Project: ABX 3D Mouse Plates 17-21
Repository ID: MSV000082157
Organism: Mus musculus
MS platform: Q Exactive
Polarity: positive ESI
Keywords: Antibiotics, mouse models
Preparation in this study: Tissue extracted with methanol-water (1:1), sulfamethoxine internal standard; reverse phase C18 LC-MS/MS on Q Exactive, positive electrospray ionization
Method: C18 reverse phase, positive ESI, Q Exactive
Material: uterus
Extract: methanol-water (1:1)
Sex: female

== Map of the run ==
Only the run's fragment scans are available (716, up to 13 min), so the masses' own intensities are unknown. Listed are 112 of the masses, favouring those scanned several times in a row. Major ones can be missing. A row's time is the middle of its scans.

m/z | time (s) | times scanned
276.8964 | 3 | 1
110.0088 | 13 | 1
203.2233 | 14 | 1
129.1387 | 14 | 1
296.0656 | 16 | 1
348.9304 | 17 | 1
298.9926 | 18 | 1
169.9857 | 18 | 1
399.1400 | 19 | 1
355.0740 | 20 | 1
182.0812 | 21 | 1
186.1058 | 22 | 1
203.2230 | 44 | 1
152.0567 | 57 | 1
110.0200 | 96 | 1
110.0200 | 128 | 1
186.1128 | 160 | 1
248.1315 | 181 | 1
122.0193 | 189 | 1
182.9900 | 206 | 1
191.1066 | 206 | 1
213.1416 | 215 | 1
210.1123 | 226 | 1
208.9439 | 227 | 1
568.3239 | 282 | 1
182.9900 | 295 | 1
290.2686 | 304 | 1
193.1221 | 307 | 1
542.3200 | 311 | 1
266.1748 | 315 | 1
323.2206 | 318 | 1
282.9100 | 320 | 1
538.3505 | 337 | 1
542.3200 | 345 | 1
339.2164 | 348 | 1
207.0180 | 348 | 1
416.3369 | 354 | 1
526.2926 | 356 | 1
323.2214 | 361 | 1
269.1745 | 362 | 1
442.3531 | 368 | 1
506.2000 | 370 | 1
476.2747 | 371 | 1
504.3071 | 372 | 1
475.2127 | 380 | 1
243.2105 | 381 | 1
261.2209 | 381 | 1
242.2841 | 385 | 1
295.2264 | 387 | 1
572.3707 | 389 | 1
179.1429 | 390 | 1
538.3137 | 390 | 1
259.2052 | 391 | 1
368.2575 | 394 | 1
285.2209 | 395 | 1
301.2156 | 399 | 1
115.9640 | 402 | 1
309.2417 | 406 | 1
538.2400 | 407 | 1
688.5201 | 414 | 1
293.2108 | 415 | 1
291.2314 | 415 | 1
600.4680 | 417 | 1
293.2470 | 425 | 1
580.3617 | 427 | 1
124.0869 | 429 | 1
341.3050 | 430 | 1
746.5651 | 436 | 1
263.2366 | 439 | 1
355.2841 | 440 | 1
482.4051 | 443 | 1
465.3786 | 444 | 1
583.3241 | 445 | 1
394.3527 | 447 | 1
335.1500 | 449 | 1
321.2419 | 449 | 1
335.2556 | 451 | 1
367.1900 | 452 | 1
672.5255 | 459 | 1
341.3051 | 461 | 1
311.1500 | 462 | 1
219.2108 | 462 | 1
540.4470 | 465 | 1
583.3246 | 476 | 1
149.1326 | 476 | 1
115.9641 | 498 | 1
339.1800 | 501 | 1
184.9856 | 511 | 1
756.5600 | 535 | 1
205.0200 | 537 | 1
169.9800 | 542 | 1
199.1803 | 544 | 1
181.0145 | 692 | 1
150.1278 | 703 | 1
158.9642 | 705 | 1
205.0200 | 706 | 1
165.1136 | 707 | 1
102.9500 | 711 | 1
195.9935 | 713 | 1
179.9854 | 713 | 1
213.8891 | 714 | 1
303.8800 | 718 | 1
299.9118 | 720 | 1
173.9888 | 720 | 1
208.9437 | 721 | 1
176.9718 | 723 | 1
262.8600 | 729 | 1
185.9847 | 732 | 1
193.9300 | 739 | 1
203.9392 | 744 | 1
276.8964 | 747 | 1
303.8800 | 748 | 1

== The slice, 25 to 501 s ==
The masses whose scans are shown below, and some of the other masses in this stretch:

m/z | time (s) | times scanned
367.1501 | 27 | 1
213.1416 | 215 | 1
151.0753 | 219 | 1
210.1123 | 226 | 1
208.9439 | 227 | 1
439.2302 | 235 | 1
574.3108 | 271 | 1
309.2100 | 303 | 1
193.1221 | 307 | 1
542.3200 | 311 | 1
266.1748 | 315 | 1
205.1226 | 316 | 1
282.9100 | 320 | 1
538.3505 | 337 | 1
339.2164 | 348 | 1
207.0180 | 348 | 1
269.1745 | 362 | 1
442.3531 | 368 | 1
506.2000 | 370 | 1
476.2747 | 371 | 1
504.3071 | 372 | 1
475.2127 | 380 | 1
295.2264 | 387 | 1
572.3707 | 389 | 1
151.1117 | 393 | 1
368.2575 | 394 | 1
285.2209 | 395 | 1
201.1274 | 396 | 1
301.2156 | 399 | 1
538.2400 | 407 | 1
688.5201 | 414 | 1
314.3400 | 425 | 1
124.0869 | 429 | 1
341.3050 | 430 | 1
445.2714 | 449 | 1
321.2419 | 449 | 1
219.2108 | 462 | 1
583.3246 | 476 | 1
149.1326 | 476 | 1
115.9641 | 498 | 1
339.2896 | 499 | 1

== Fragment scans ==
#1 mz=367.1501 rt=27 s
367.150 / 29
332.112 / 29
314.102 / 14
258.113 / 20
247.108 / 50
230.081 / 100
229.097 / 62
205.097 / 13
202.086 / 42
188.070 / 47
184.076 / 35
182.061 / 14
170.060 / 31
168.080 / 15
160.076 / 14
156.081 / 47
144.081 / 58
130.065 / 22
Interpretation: Formula C17H22N2O7, ion [M+H]+. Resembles 1-beta-D-Glucopyranosyl-L-tryptophan (NC(Cc1cn(C2OC(CO)C(O)C(O)C2O)c2ccccc12)C(=O)O) but not peak for peak; possibly an isomer.
Assigned peaks: 367.150 C17H23N2O7+ precursor; 332.112 C17H18NO6+ loss of H2O + NH3; 314.102 C17H16NO5+ loss of 2 H2O + NH3; 258.113 C15H16NO3+; 230.081 C13H12NO3+; 229.097 C13H13N2O2+; 202.086 C12H12NO2+; 188.070 C11H10NO2+; 184.076 C12H10NO+; 182.061 C12H8NO+; 170.060 C11H8NO+; 168.080 C12H10N+; 160.076 C10H10NO+; 156.081 C11H10N+; 144.081 C10H10N+; 130.065 C9H8N+

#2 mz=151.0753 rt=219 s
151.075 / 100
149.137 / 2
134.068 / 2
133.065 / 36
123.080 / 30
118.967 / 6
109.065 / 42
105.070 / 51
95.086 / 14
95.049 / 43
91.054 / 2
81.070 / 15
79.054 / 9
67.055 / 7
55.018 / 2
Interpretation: Composition C9H11O2+; not identified further. Estimated probability 1.00.
Assigned peaks: 151.075 C9H11O2+ precursor; 133.065 C9H9O+ loss of H2O; 123.080 C8H11O+ loss of CO; 109.065 C7H9O+ loss of C2H2O; 105.070 C8H9+ loss of CH2O2; 95.086 C7H11+ loss of C2O2; 95.049 C6H7O+ loss of C3H4O; 81.070 C6H9+ loss of C3H2O2; 79.054 C6H7+ loss of C3H4O2; 67.055 C5H7+ loss of C4H4O2; 55.018 C3H3O+ loss of C6H8O

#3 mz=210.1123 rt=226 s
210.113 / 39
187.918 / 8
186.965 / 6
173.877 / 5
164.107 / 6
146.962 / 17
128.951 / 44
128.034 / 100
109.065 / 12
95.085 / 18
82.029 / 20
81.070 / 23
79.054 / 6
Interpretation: Composition C11H16NO3+; not identified further. Estimated probability 0.99. Class: Carboxylic acids and derivatives.
Assigned peaks: 210.113 C11H16NO3+ precursor; 164.107 C10H14NO+ loss of CH2O2; 128.034 C5H6NO3+ loss of C6H10; 109.065 C7H9O+; 95.085 C7H11+; 82.029 C4H4NO+; 81.070 C6H9+; 79.054 C6H7+

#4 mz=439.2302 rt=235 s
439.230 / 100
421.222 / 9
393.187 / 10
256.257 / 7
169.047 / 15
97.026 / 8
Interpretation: Composition C21H36NaO8+; not identified further. Estimated probability 0.98.
Assigned peaks: 439.230 C21H36NaO8+ precursor; 393.187 C19H30NaO7+ loss of C2H6O; 169.047 C6H10NaO4+; 97.026 C3H6NaO2+

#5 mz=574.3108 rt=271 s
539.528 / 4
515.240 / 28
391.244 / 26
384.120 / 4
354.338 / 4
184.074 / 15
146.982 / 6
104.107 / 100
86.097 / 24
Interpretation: A weak lead: LPC 18:2;O2, C26H50NO9P, [M+Na]+. Estimated probability 0.80.
Assigned peaks: 515.240 C23H41NaO9P+ loss of C3H9N; 146.982 C2H5NaO4P+; 104.107 C5H14NO+; 86.097 C5H12N+

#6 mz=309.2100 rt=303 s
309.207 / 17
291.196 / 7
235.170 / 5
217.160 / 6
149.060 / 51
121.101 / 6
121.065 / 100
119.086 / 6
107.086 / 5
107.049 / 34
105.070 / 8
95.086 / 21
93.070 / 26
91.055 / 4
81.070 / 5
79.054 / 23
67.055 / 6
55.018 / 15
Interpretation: Fragments with one fitting formula: 121.101 C9H13+, 119.086 C9H11+, 107.049 C7H7O+, 105.070 C8H9+, 95.086 C7H11+, 93.070 C7H9+, 81.070 C6H9+, 79.054 C6H7+, 67.055 C5H7+, 55.018 C3H3O+. No confident formula. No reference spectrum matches.

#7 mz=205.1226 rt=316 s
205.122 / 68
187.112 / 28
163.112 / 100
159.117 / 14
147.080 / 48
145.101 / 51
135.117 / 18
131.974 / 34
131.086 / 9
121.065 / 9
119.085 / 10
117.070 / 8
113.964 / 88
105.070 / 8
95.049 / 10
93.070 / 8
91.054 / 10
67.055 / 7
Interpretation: Composition C13H17O2+; not identified further. Estimated probability 0.99.
Assigned peaks: 205.122 C13H17O2+ precursor; 187.112 C13H15O+ loss of H2O; 163.112 C11H15O+ loss of C2H2O; 159.117 C12H15+ loss of CH2O2; 147.080 C10H11O+ loss of C3H6O; 145.101 C11H13+ loss of C2H4O2; 135.117 C10H15+ loss of C3H2O2; 131.086 C10H11+ loss of C3H6O2; 121.065 C8H9O+ loss of C5H8O; 119.085 C9H11+ loss of C4H6O2; 117.070 C9H9+ loss of C4H8O2; 105.070 C8H9+; 95.049 C6H7O+; 93.070 C7H9+; 91.054 C7H7+; 67.055 C5H7+

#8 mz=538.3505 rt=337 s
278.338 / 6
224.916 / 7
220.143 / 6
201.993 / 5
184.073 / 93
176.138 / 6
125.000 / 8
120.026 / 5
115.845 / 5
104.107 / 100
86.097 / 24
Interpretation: Probably LPC 18:1;O, C26H52NO8P, as [M+H]+. Estimated probability 0.90.
Assigned peaks: 184.073 C5H15NO4P+; 125.000 C2H6O4P+; 104.107 C5H14NO+; 86.097 C5H12N+

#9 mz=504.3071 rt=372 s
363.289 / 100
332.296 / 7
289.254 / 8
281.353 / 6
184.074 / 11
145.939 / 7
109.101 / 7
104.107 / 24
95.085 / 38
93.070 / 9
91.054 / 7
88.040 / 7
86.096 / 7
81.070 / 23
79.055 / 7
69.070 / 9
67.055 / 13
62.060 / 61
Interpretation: Composition C25H47NO7P+; not identified further. Estimated probability 1.00.
Assigned peaks: 363.289 C23H39O3+; 289.254 C20H33O+; 184.074 C5H15NO4P+; 109.101 C8H13+; 104.107 C5H14NO+; 95.085 C7H11+; 93.070 C7H9+; 91.054 C7H7+; 88.040 C3H6NO2+; 86.096 C5H12N+; 81.070 C6H9+; 79.055 C6H7+; 69.070 C5H9+; 67.055 C5H7+; 62.060 C2H8NO+

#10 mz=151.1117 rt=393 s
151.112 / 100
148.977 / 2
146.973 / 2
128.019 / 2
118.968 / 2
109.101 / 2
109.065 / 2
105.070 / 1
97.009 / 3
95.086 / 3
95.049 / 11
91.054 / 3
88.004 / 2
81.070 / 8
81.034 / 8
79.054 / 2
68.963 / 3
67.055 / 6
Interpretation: Composition C10H15O+; not identified further. Estimated probability 1.00.
Assigned peaks: 151.112 C10H15O+ precursor; 109.101 C8H13+ loss of C2H2O; 109.065 C7H9O+ loss of C3H6; 105.070 C8H9+ loss of C2H6O; 95.086 C7H11+ loss of C3H4O; 95.049 C6H7O+ loss of C4H8; 91.054 C7H7+ loss of C3H8O; 81.070 C6H9+ loss of C4H6O; 81.034 C5H5O+ loss of C5H10; 79.054 C6H7+ loss of C4H8O; 67.055 C5H7+ loss of C5H8O

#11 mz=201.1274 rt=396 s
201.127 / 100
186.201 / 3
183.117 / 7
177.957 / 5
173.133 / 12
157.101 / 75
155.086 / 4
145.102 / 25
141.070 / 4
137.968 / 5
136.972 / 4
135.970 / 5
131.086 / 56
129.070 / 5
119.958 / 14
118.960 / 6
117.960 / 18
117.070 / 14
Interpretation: Composition C14H17O+; not identified further. Estimated probability 1.00.
Candidates for C14H18O2 [M+H-H2O]+, with the chance of each: 5-(2,3-dihydro-1H-inden-5-yl)pentanoic acid, O=C(O)CCCCc1ccc2c(c1)CCC2 0.23; 4-(5,6,7,8-tetrahydronaphthalen-2-yl)butanoic acid, O=C(O)CCCc1ccc2c(c1)CCCC2 0.07; 4-(1,2,3,4-tetrahydronaphthalen-1-yl)butanoic acid, O=C(O)CCCC1CCCc2ccccc21 0.03; none of these 0.67
Assigned peaks: 201.127 C14H17O+ precursor; 183.117 C14H15+ loss of H2O; 173.133 C13H17+ loss of CO; 157.101 C12H13+ loss of C2H4O; 155.086 C12H11+ loss of C2H6O; 145.102 C11H13+ loss of C3H4O; 141.070 C11H9+ loss of C3H8O; 131.086 C10H11+ loss of C4H6O; 129.070 C10H9+ loss of C4H8O; 117.070 C9H9+ loss of C5H8O

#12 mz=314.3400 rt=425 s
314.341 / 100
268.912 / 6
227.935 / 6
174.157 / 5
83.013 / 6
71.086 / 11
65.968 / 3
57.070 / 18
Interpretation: Fragments with one fitting formula: 71.086 C5H11+, 57.070 C4H9+. No confident formula. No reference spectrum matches.

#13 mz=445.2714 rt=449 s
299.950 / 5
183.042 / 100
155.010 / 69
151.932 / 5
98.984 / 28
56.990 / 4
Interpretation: Tentative formulas, best first: C23H42O6P+, score 0.46. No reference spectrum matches.

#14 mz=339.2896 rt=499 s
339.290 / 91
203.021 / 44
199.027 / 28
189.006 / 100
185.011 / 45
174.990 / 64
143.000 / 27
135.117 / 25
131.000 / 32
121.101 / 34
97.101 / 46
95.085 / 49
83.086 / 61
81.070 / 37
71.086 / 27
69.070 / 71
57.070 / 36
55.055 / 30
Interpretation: Composition C21H39O3+; not identified further. Estimated probability 0.94. Class: Glycerolipids.
Assigned peaks: 339.290 C21H39O3+ precursor; 135.117 C10H15+; 121.101 C9H13+; 97.101 C7H13+; 95.085 C7H11+; 83.086 C6H11+; 81.070 C6H9+; 71.086 C5H11+; 69.070 C5H9+; 57.070 C4H9+; 55.055 C4H7+

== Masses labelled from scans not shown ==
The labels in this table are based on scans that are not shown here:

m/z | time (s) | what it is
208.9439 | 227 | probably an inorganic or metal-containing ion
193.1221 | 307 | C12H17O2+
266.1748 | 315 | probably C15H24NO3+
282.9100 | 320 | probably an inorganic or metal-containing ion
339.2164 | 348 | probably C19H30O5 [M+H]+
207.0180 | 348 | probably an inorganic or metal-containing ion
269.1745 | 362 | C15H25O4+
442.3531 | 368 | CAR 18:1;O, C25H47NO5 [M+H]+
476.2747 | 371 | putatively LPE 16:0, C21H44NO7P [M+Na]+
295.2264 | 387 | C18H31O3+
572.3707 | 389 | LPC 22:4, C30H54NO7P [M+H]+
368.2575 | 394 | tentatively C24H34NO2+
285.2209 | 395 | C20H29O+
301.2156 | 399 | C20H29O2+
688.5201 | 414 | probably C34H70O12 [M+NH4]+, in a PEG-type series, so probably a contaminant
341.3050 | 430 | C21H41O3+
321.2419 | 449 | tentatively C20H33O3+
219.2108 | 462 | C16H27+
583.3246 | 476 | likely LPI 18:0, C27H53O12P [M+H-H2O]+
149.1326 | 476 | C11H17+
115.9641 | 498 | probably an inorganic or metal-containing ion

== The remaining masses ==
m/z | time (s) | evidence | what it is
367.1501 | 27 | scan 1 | tentatively 1-beta-D-Glucopyranosyl-L-tryptophan or an isomer, C17H22N2O7 [M+H]+
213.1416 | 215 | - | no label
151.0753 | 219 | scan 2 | C9H11O2+
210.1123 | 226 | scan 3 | C11H16NO3+
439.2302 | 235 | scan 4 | C21H36NaO8+
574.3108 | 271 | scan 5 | tentatively LPC 18:2;O2, C26H50NO9P [M+Na]+
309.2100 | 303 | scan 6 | no label
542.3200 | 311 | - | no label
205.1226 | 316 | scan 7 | C13H17O2+
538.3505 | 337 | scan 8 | likely LPC 18:1;O, C26H52NO8P [M+H]+
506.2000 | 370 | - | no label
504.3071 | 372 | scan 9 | C25H47NO7P+
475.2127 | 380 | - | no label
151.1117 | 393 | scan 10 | C10H15O+
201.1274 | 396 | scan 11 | C14H17O+
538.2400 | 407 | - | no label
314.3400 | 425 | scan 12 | no label
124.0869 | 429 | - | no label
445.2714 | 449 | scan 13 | no label
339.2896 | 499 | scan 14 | C21H39O3+